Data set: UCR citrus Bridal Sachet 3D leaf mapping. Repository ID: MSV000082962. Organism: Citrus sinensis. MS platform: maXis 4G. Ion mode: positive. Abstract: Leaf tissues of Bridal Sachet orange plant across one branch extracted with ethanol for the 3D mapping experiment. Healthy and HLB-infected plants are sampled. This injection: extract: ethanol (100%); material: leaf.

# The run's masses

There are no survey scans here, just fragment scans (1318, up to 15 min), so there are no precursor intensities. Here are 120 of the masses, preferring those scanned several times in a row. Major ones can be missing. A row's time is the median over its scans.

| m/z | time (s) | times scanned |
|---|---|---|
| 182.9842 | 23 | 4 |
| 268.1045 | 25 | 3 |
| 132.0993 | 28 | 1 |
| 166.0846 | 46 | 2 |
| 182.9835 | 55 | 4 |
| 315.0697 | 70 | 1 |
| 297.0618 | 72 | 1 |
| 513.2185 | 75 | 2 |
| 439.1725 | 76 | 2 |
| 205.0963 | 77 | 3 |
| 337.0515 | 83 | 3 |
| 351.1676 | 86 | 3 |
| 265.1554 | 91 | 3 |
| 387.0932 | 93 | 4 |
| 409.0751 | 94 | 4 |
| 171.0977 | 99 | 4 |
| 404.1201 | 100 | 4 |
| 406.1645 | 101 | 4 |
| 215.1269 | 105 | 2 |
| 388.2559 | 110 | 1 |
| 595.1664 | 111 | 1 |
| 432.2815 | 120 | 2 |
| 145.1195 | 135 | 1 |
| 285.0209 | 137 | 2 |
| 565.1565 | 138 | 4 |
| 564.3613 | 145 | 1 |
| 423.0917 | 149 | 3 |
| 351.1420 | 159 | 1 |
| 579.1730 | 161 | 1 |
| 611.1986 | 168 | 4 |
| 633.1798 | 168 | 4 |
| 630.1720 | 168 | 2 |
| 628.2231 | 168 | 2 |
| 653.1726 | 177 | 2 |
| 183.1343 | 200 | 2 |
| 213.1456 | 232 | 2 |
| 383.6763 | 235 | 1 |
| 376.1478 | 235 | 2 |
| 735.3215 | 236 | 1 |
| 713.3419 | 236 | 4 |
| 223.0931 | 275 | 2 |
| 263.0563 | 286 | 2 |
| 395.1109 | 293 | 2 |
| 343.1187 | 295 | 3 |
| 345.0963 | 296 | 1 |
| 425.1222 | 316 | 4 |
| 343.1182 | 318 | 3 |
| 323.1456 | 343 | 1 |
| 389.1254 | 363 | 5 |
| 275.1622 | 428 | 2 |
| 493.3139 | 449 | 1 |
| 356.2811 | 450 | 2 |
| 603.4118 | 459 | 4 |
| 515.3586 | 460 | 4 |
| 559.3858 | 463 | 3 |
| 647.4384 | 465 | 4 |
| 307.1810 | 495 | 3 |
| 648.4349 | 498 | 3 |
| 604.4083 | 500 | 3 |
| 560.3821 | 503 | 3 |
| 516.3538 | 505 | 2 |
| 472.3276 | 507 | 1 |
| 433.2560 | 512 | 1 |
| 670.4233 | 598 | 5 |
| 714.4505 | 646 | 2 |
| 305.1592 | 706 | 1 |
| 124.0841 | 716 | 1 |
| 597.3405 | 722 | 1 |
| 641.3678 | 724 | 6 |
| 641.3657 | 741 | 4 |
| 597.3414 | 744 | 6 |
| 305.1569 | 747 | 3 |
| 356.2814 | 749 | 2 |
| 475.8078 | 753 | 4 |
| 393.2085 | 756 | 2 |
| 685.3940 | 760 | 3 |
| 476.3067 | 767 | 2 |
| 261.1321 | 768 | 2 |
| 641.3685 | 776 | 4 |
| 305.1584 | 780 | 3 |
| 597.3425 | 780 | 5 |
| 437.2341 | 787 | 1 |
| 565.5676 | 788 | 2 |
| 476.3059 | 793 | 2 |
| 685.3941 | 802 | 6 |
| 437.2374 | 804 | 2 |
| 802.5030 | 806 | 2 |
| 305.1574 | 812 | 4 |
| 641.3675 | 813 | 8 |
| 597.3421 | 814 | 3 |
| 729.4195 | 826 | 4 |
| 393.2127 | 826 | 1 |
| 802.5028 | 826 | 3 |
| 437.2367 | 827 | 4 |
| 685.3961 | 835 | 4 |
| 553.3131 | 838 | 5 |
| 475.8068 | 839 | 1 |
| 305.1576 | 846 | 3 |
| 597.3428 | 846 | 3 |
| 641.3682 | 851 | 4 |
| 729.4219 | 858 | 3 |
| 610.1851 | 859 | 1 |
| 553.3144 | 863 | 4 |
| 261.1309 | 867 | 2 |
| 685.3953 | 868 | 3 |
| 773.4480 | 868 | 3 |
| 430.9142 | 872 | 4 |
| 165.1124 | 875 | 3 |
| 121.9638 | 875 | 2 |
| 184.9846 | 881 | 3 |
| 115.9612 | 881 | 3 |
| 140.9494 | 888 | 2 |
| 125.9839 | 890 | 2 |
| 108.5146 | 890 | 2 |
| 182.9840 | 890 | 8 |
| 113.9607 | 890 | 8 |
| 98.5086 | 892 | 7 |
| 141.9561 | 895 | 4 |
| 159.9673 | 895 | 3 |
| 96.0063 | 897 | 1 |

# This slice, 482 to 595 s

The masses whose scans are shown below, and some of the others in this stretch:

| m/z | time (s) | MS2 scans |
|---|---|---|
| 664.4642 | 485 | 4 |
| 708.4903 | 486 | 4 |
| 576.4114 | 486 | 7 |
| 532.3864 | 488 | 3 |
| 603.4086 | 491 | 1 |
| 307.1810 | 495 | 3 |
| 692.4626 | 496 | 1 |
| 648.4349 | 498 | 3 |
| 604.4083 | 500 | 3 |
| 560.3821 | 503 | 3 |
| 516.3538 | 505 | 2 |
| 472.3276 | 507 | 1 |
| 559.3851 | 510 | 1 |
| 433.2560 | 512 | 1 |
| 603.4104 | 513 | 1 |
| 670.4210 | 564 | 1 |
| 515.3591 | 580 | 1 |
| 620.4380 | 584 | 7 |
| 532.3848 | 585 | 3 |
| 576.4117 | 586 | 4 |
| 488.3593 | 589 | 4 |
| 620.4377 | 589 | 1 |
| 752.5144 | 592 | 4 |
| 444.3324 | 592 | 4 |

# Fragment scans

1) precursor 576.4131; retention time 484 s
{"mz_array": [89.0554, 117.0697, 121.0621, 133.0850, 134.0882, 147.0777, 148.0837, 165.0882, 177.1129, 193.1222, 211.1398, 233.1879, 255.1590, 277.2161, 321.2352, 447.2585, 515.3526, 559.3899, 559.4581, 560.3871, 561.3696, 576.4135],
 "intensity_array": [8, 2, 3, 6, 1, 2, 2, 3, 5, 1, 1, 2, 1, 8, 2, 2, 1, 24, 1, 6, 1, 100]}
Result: Tentative composition C30H58NO9+. A better scan would help confirm this.

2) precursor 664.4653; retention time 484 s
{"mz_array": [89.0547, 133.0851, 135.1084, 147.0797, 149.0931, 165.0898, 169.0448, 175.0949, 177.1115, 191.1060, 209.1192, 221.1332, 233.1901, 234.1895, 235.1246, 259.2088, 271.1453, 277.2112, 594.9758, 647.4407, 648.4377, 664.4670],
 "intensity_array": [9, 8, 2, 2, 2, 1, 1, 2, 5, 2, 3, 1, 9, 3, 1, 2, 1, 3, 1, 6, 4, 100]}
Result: Tentative composition C34H66NO11+. A better scan would help confirm this.
Fragment ions:
664.4670: precursor
271.1453: C21H19+
221.1332: C17H17+
191.1060: C12H15O2+
177.1115: C8H17O4+
175.0949: C8H15O4+
165.0898: C10H13O2+
147.0797: C10H11O+

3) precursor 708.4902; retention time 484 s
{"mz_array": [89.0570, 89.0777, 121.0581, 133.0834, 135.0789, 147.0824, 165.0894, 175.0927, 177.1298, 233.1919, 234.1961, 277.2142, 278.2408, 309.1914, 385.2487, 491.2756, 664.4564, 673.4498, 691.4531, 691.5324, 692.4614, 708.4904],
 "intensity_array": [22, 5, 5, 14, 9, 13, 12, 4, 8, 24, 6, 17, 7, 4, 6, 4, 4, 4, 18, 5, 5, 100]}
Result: The ion is C36H70NO12+. A better scan would help confirm this.

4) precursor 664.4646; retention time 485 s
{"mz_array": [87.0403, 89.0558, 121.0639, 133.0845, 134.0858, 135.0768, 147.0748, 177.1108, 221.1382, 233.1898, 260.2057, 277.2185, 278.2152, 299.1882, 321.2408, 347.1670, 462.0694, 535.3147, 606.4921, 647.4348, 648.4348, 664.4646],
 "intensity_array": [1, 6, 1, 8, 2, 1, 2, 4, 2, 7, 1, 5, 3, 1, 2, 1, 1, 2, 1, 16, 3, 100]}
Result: [M+NH4]+ of C34H62O11; best candidate, uncertain: Oxtoxynol-10, CC(C)(C)CC(C)(C)c1ccc(OCCOCCOCCOCCOCCOCCOCCOCCOCCOCCO)cc1. Likely class: Benzene and substituted derivatives.
Candidates for C34H62O11 [M+NH4]+, with the chance of each:
0.57 Oxtoxynol-10, CC(C)(C)CC(C)(C)c1ccc(OCCOCCOCCOCCOCCOCCOCCOCCOCCOCCO)cc1
0.10 CCCCCCCCc1ccc(OCCOCCOCCOCCOCCOCCOCCOCCOCCOCCO)cc1
0.04 CCCCCC(C)(C)c1ccc(OCCOCCOCCOCCOCCOCCOCCOCCOCCOCCO)cc1
0.29 something else
Fragment ions:
664.4646: precursor
648.4348: C33H62NO11+ (CH4 lost)
647.4348: C34H63O11+ (NH3 lost)
347.1670: C16H27O8+
321.2408: C20H33O3+
221.1382: C10H21O5+
177.1108: C8H17O4+

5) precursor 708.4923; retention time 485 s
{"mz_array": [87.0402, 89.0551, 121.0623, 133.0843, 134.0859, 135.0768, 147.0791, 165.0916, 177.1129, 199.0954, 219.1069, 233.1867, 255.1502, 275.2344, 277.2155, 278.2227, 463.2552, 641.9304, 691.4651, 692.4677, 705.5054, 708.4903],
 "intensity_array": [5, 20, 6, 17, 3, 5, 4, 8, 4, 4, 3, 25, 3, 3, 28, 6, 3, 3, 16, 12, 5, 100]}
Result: Ion C36H70NO12+, likely [M+NH4]+ of C36H66O12; structure open. A better scan would help confirm this.
Candidates for C36H66O12 [M+NH4]+, with the chance of each:
0.20 Octoxynol-11, CC(C)(C)CC(C)(C)c1ccc(OCCOCCOCCOCCOCCOCCOCCOCCOCCOCCOCCO)cc1
0.12 CCCCCCCCc1ccc(OCCOCCOCCOCCOCCOCCOCCOCCOCCOCCOCCO)cc1
0.68 something else
Fragment ions:
708.4903: precursor
691.4651: C36H67O12+ (NH3 lost)
463.2552: C22H39O10+
277.2155: C18H29O2+
275.2344: C19H31O+
199.0954: C10H15O4+
177.1129: C8H17O4+
165.0916: C10H13O2+
147.0791: C10H11O+

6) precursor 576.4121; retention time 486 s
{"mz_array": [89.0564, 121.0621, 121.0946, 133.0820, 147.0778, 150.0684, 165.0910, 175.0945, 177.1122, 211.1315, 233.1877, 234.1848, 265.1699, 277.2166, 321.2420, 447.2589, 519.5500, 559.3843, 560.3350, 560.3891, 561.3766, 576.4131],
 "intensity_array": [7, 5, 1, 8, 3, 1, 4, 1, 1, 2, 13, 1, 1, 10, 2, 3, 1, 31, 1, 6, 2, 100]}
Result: [M+NH4]+ of C30H54O9; best candidate, uncertain: Anapoe-X-114, CC(C)(C)CC(C)(C)c1ccc(OCCOCCOCCOCCOCCOCCOCCOCCO)cc1. Likely class: Benzene and substituted derivatives.
Candidates for C30H54O9 [M+NH4]+, with the chance of each:
0.56 Anapoe-X-114, CC(C)(C)CC(C)(C)c1ccc(OCCOCCOCCOCCOCCOCCOCCOCCO)cc1
0.04 CCCCCCCCc1ccc(OCCOCCOCCOCCOCCOCCOCCOCCO)cc1
0.40 something else
Fragment ions:
576.4131: precursor
559.3843: C30H55O9+ (NH3 lost)
447.2589: C22H39O9+
277.2166: C18H29O2+
234.1848: C15H24NO+
211.1315: C12H19O3+
177.1122: C8H17O4+
175.0945: C8H15O4+
165.0910: C10H13O2+

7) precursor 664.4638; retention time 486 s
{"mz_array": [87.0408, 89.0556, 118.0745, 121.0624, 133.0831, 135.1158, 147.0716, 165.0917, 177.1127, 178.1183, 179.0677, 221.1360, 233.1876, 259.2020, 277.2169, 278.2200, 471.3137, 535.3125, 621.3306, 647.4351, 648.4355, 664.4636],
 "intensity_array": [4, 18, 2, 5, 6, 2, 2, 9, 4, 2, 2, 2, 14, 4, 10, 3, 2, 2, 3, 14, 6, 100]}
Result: The ion is C34H66NO11+. Likely class: Benzene and substituted derivatives.
Fragment ions:
664.4636: precursor
647.4351: C34H63O11+ (NH3 lost)
535.3125: C26H47O11+
471.3137: C22H47O10+
277.2169: C18H29O2+
221.1360: C10H21O5+
177.1127: C8H17O4+
165.0917: C10H13O2+
135.1158: C10H15+

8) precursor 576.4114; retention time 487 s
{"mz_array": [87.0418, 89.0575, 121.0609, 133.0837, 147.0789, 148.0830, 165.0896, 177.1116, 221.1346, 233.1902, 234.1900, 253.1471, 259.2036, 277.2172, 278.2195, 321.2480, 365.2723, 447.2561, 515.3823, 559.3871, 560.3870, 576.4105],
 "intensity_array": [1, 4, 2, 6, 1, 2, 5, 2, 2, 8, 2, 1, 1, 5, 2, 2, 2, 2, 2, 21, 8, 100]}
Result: [M+NH4]+ of C30H54O9, probably Anapoe-X-114, CC(C)(C)CC(C)(C)c1ccc(OCCOCCOCCOCCOCCOCCOCCOCCO)cc1. Likely class: Benzene and substituted derivatives.
Candidates for C30H54O9 [M+NH4]+, with the chance of each:
0.72 Anapoe-X-114, CC(C)(C)CC(C)(C)c1ccc(OCCOCCOCCOCCOCCOCCOCCOCCO)cc1
0.04 CCCCCCCCc1ccc(OCCOCCOCCOCCOCCOCCOCCOCCO)cc1
0.24 something else
Fragment ions:
576.4105: precursor
559.3871: C30H55O9+ (NH3 lost)
447.2561: C22H39O9+
277.2172: C18H29O2+
259.2036: C18H27O+
177.1116: C8H17O4+
165.0896: C10H13O2+
147.0789: C10H11O+

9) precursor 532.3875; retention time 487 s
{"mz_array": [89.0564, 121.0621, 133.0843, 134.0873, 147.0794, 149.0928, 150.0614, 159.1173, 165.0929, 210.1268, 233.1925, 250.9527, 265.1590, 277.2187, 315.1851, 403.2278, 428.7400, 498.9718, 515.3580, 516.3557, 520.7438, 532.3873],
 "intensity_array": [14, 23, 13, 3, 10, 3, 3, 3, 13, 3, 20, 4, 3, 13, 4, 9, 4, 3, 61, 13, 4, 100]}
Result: The ion is C28H54NO8+. Likely class: Benzene and substituted derivatives. A better scan would help confirm this.
Fragment ions:
532.3873: precursor
516.3557: C27H50NO8+ (CH4 lost)
515.3580: C28H51O8+ (NH3 lost)
403.2278: C20H35O8+
265.1590: C19H21O+
210.1268: C15H16N+
159.1173: C12H15+
147.0794: C10H11O+

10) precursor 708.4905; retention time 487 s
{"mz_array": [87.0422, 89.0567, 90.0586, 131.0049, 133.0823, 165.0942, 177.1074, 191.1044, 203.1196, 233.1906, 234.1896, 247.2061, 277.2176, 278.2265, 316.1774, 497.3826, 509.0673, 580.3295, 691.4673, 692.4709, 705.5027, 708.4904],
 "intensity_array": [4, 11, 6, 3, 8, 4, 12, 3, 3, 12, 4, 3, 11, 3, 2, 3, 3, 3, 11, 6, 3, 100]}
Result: The ion is C36H70NO12+. A better scan would help confirm this.

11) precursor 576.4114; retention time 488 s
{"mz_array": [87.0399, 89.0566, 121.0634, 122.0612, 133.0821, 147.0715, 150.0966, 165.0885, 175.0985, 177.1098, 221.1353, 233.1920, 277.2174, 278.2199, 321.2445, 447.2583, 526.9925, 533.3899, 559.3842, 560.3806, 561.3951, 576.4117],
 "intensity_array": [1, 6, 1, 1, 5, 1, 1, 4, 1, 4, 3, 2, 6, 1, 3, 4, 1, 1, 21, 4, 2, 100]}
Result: [M+NH4]+ of C30H54O9; best candidate, uncertain: Anapoe-X-114, CC(C)(C)CC(C)(C)c1ccc(OCCOCCOCCOCCOCCOCCOCCOCCO)cc1.
Candidates for C30H54O9 [M+NH4]+, with the chance of each:
0.55 Anapoe-X-114, CC(C)(C)CC(C)(C)c1ccc(OCCOCCOCCOCCOCCOCCOCCOCCO)cc1
0.04 CCCCCCCCc1ccc(OCCOCCOCCOCCOCCOCCOCCOCCO)cc1
0.41 something else
Fragment ions:
576.4117: precursor
560.3806: C29H54NO9+ (CH4 lost)
559.3842: C30H55O9+ (NH3 lost)
447.2583: C22H39O9+
277.2174: C18H29O2+
177.1098: C8H17O4+

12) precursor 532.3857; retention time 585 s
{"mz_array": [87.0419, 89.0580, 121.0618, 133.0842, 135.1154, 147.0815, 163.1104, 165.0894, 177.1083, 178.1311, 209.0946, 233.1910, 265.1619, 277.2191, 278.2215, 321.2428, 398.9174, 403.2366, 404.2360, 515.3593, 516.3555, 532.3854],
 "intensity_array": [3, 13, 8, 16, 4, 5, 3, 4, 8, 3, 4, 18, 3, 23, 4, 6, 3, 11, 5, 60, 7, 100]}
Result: [M+NH4]+ of C28H50O8, probably CC(C)(C)CC(C)(C)c1ccc(OCCOCCOCCOCCOCCOCCOCCO)cc1. Likely class: Benzene and substituted derivatives.
Candidates for C28H50O8 [M+NH4]+, with the chance of each:
0.74 CC(C)(C)CC(C)(C)c1ccc(OCCOCCOCCOCCOCCOCCOCCO)cc1
0.04 CCCCCC(C)(C)c1ccc(OCCOCCOCCOCCOCCOCCOCCO)cc1
0.22 something else
Fragment ions:
532.3854: precursor
516.3555: C27H50NO8+ (CH4 lost)
515.3593: C28H51O8+ (NH3 lost)
265.1619: C12H25O6+
209.0946: C15H13O+
165.0894: C10H13O2+
163.1104: C11H15O+
135.1154: C10H15+

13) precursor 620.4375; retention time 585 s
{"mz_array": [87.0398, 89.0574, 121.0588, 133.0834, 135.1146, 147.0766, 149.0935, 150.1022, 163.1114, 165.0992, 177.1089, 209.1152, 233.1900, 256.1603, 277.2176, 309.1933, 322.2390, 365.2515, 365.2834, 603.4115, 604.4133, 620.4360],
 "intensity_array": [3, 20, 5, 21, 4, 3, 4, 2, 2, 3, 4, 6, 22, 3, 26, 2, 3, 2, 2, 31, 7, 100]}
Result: [M+NH4]+ of C32H58O10; best candidate, uncertain: Igepal CA, CC(C)(C)CC(C)(C)c1ccc(OCCOCCOCCOCCOCCOCCOCCOCCOCCO)cc1. Likely class: Benzene and substituted derivatives.
Candidates for C32H58O10 [M+NH4]+, with the chance of each:
0.55 Igepal CA, CC(C)(C)CC(C)(C)c1ccc(OCCOCCOCCOCCOCCOCCOCCOCCOCCO)cc1
0.13 CCCCCCCCc1ccc(OCCOCCOCCOCCOCCOCCOCCOCCOCCO)cc1
0.32 something else
Fragment ions:
620.4360: precursor
603.4115: C32H59O10+ (NH3 lost)
365.2515: C18H37O7+
322.2390: C19H32NO3+
277.2176: C18H29O2+
209.1152: C12H17O3+
163.1114: C11H15O+

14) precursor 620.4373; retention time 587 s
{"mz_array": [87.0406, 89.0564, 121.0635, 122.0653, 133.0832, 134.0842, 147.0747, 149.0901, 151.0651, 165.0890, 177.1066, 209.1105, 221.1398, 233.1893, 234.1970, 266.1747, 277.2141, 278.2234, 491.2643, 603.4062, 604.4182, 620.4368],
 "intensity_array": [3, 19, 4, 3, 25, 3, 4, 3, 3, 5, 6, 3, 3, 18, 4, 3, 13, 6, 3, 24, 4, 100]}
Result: The ion is C32H62NO10+. Likely class: Benzene and substituted derivatives.
Fragment ions:
620.4368: precursor
603.4062: C32H59O10+ (NH3 lost)
277.2141: C18H29O2+
266.1747: C15H24NO3+
165.0890: C10H13O2+

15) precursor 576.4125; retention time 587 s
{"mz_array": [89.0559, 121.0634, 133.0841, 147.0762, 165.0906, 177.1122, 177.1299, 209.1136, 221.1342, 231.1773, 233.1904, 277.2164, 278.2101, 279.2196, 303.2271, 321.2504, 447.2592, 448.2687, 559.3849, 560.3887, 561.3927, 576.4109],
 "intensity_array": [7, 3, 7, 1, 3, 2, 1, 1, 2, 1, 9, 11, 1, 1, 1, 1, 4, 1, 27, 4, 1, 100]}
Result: [M+NH4]+ of C30H54O9; best candidate, uncertain: Anapoe-X-114, CC(C)(C)CC(C)(C)c1ccc(OCCOCCOCCOCCOCCOCCOCCOCCO)cc1. Likely class: Benzene and substituted derivatives.
Candidates for C30H54O9 [M+NH4]+, with the chance of each:
0.57 Anapoe-X-114, CC(C)(C)CC(C)(C)c1ccc(OCCOCCOCCOCCOCCOCCOCCOCCO)cc1
0.04 CCCCCCCCc1ccc(OCCOCCOCCOCCOCCOCCOCCOCCO)cc1
0.39 something else
Fragment ions:
576.4109: precursor
559.3849: C30H55O9+ (NH3 lost)
447.2592: C22H39O9+
278.2101: C17H28NO2+
277.2164: C18H29O2+
177.1122: C8H17O4+
165.0906: C10H13O2+

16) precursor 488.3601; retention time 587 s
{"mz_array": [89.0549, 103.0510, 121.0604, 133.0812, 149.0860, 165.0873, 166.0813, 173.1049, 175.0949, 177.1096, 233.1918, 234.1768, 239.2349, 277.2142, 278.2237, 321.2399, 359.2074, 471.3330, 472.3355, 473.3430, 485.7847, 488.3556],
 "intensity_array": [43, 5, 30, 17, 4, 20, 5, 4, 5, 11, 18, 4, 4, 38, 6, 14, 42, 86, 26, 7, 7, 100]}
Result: The ion is C26H50NO7+. A better scan would help confirm this.

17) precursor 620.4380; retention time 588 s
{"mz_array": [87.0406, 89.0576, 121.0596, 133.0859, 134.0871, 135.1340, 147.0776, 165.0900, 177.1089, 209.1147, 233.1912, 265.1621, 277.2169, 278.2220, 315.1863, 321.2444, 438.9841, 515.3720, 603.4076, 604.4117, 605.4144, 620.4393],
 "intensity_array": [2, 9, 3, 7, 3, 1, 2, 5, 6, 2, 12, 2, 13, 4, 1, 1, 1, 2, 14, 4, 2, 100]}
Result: [M+NH4]+ of C32H58O10; best candidate, uncertain: Igepal CA, CC(C)(C)CC(C)(C)c1ccc(OCCOCCOCCOCCOCCOCCOCCOCCOCCO)cc1. Likely class: Benzene and substituted derivatives.
Candidates for C32H58O10 [M+NH4]+, with the chance of each:
0.56 Igepal CA, CC(C)(C)CC(C)(C)c1ccc(OCCOCCOCCOCCOCCOCCOCCOCCOCCO)cc1
0.13 CCCCCCCCc1ccc(OCCOCCOCCOCCOCCOCCOCCOCCOCCO)cc1
0.31 something else
Fragment ions:
620.4393: precursor
603.4076: C32H59O10+ (NH3 lost)
277.2169: C18H29O2+
265.1621: C12H25O6+
209.1147: C12H17O3+
165.0900: C10H13O2+

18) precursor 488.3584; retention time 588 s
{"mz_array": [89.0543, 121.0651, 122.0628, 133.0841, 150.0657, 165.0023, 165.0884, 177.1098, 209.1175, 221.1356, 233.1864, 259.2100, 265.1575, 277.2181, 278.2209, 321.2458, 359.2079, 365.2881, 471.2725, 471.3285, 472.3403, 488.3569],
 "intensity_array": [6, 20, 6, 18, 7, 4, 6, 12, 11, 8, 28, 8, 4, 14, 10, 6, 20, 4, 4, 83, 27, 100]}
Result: Ion C26H50NO7+, likely [M+NH4]+ of C26H46O7; structure open. Likely class: Benzene and substituted derivatives. A better scan would help confirm this.
Candidates for C26H46O7 [M+NH4]+, with the chance of each:
0.47 CC(C)(C)CC(C)(C)c1ccc(OCCOCCOCCOCCOCCOCCO)cc1
0.53 something else
Fragment ions:
488.3569: precursor
471.3285: C26H47O7+ (NH3 lost)
365.2881: C19H41O6+
359.2079: C18H31O7+
265.1575: C19H21O+
209.1175: C12H17O3+
165.0023: C4H5O7+

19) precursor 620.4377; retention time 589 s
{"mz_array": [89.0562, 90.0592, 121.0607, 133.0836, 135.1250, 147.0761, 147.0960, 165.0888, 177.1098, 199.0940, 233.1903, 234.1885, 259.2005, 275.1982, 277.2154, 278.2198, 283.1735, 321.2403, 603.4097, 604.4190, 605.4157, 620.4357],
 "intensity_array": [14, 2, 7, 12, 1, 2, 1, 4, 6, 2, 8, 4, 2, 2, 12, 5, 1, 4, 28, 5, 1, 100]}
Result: [M+NH4]+ of C32H58O10; best candidate, uncertain: Igepal CA, CC(C)(C)CC(C)(C)c1ccc(OCCOCCOCCOCCOCCOCCOCCOCCOCCO)cc1. Likely class: Benzene and substituted derivatives.
Candidates for C32H58O10 [M+NH4]+, with the chance of each:
0.56 Igepal CA, CC(C)(C)CC(C)(C)c1ccc(OCCOCCOCCOCCOCCOCCOCCOCCOCCO)cc1
0.13 CCCCCCCCc1ccc(OCCOCCOCCOCCOCCOCCOCCOCCOCCO)cc1
0.31 something else
Fragment ions:
620.4357: precursor
603.4097: C32H59O10+ (NH3 lost)
321.2403: C20H33O3+
283.1735: C12H27O7+
277.2154: C18H29O2+
275.1982: C18H27O2+
199.0940: C10H15O4+
177.1098: C8H17O4+
165.0888: C10H13O2+

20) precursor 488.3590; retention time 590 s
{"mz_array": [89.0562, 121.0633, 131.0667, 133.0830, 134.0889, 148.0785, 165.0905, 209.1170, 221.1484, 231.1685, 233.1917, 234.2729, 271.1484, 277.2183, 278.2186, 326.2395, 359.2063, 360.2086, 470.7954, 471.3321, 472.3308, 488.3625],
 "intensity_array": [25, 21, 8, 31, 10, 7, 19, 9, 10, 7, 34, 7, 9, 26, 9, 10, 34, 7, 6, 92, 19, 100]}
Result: Neutral losses: NH3 to 471.3321.

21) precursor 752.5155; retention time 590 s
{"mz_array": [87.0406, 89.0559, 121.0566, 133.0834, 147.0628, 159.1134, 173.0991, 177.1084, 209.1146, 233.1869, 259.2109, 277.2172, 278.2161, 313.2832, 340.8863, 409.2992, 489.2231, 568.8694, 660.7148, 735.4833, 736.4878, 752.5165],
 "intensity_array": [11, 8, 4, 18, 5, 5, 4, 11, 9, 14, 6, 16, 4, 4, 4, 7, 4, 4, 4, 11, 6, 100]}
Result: Tentative composition C38H74NO13+.

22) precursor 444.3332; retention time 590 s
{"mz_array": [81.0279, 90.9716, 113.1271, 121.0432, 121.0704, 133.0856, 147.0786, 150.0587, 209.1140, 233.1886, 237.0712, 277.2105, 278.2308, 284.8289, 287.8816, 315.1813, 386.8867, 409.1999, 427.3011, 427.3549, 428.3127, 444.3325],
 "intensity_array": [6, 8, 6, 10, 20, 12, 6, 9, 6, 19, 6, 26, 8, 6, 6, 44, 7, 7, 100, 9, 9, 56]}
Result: [M+NH4]+ of C24H42O6, probably CC(C)(C)CC(C)(C)c1ccc(OCCOCCOCCOCCOCCO)cc1. Likely class: Benzene and substituted derivatives. A better scan would help confirm this.
Candidates for C24H42O6 [M+NH4]+, with the chance of each:
0.73 CC(C)(C)CC(C)(C)c1ccc(OCCOCCOCCOCCOCCO)cc1
0.27 something else
Fragment ions:
444.3325: precursor
427.3011: C24H43O6+ (NH3 lost)
315.1813: C16H27O6+
278.2308: C14H32NO4+
147.0786: C10H11O+

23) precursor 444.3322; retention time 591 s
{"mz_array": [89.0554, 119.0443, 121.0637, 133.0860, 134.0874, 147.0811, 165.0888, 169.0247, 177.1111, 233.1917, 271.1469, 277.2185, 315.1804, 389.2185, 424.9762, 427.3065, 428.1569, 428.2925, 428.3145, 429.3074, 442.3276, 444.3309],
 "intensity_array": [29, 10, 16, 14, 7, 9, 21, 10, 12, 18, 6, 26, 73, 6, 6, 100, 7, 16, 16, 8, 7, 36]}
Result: Tentative composition C24H46NO6+.
Candidates for C24H42O6 [M+NH4]+, with the chance of each:
0.18 CCCCCCCCc1ccc(OCCOCCOCCOCCOCCO)cc1
0.06 CCCCCC(C)(C)c1ccc(OCCOCCOCCOCCOCCO)cc1
0.76 something else
Fragment ions:
427.3065: C24H43O6+ (NH3 lost)
315.1804: C16H27O6+
165.0888: C10H13O2+
147.0811: C10H11O+

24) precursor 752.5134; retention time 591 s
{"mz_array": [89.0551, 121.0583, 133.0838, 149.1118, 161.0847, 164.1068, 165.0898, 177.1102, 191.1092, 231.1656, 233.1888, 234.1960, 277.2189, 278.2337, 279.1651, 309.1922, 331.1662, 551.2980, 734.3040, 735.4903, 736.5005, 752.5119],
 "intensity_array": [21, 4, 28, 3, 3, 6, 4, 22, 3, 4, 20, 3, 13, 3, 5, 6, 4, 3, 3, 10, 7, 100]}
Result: Tentative composition C38H74NO13+.
Candidates for C38H70O13 [M+NH4]+, with the chance of each:
0.10 CCCCCCCCc1ccc(OCCOCCOCCOCCOCCOCCOCCOCCOCCOCCOCCOCCO)cc1
0.06 CC(C)(C)CC(C)(C)c1ccc(OCCOCCOCCOCCOCCOCCOCCOCCOCCOCCOCCOCCO)cc1
0.84 something else
Fragment ions:
752.5119: precursor
735.4903: C38H71O13+ (NH3 lost)
331.1662: C23H23O2+
278.2337: C14H32NO4+
177.1102: C8H17O4+
165.0898: C10H13O2+
164.1068: C10H14NO+

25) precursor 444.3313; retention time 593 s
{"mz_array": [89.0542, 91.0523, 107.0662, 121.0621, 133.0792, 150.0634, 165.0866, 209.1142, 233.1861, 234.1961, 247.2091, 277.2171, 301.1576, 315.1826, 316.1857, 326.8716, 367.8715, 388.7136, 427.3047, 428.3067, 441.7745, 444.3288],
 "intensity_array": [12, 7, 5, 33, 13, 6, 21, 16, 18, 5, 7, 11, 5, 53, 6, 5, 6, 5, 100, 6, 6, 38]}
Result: The ion is C24H46NO6+. A better scan would help confirm this.

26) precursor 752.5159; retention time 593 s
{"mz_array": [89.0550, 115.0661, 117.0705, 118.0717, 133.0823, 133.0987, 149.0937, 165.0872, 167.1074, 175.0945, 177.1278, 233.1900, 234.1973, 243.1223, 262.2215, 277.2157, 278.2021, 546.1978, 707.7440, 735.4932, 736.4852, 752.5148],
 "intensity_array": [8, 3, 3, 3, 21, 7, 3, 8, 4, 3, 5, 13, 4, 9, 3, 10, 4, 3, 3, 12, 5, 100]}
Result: Tentative composition C38H74NO13+.

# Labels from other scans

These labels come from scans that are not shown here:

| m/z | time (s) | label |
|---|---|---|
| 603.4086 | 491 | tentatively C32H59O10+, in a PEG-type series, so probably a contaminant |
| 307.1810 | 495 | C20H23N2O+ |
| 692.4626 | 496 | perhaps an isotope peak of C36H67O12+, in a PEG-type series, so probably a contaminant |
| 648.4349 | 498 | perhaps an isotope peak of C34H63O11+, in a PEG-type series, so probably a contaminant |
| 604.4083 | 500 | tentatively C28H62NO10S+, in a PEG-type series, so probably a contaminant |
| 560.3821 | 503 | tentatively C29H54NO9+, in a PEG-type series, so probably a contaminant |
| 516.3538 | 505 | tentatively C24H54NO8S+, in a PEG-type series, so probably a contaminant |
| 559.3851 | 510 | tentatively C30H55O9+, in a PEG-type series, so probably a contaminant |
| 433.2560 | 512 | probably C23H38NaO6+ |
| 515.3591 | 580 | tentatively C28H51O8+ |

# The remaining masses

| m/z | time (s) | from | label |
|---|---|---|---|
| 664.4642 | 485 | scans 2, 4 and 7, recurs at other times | tentatively Oxtoxynol-10, C34H62O11 [M+NH4]+, usually a lab contaminant (perhaps background, or a peak's tail) |
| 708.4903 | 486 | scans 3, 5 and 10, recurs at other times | probably C36H66O12 [M+NH4]+ (perhaps background, or a peak's tail) |
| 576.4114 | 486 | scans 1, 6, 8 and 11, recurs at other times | likely Anapoe-X-114, C30H54O9 [M+NH4]+, usually a lab contaminant (perhaps background, or a peak's tail) |
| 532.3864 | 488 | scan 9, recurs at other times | probably C28H54NO8+ (perhaps background, or a peak's tail) |
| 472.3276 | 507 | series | likely an ethoxylated polymer, in a series with steps of C2H4O |
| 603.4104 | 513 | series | likely an ethoxylated polymer, in a series with steps of C2H4O |
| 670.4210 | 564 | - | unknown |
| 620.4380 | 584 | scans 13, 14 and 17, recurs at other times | tentatively Igepal CA, C32H58O10 [M+NH4]+, usually a lab contaminant (perhaps background, or a peak's tail) |
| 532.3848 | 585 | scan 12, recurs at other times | likely CC(C)(C)CC(C)(C)c1ccc(OCCOCCOCCOCCOCCOCCOCCO)cc1, C28H50O8 [M+NH4]+, usually a lab contaminant (perhaps background, or a peak's tail) |
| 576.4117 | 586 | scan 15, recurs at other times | tentatively Anapoe-X-114, C30H54O9 [M+NH4]+, usually a lab contaminant (perhaps background, or a peak's tail) |
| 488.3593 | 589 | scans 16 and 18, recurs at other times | probably C26H46O7 [M+NH4]+ (perhaps background, or a peak's tail) |
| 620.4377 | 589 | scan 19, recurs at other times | tentatively Igepal CA, C32H58O10 [M+NH4]+, usually a lab contaminant (perhaps background, or a peak's tail) |
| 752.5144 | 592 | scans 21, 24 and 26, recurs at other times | tentatively C38H74NO13+ (perhaps background, or a peak's tail) |
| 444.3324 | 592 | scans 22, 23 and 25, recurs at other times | likely CC(C)(C)CC(C)(C)c1ccc(OCCOCCOCCOCCOCCO)cc1, C24H42O6 [M+NH4]+, usually a lab contaminant (perhaps background, or a peak's tail) |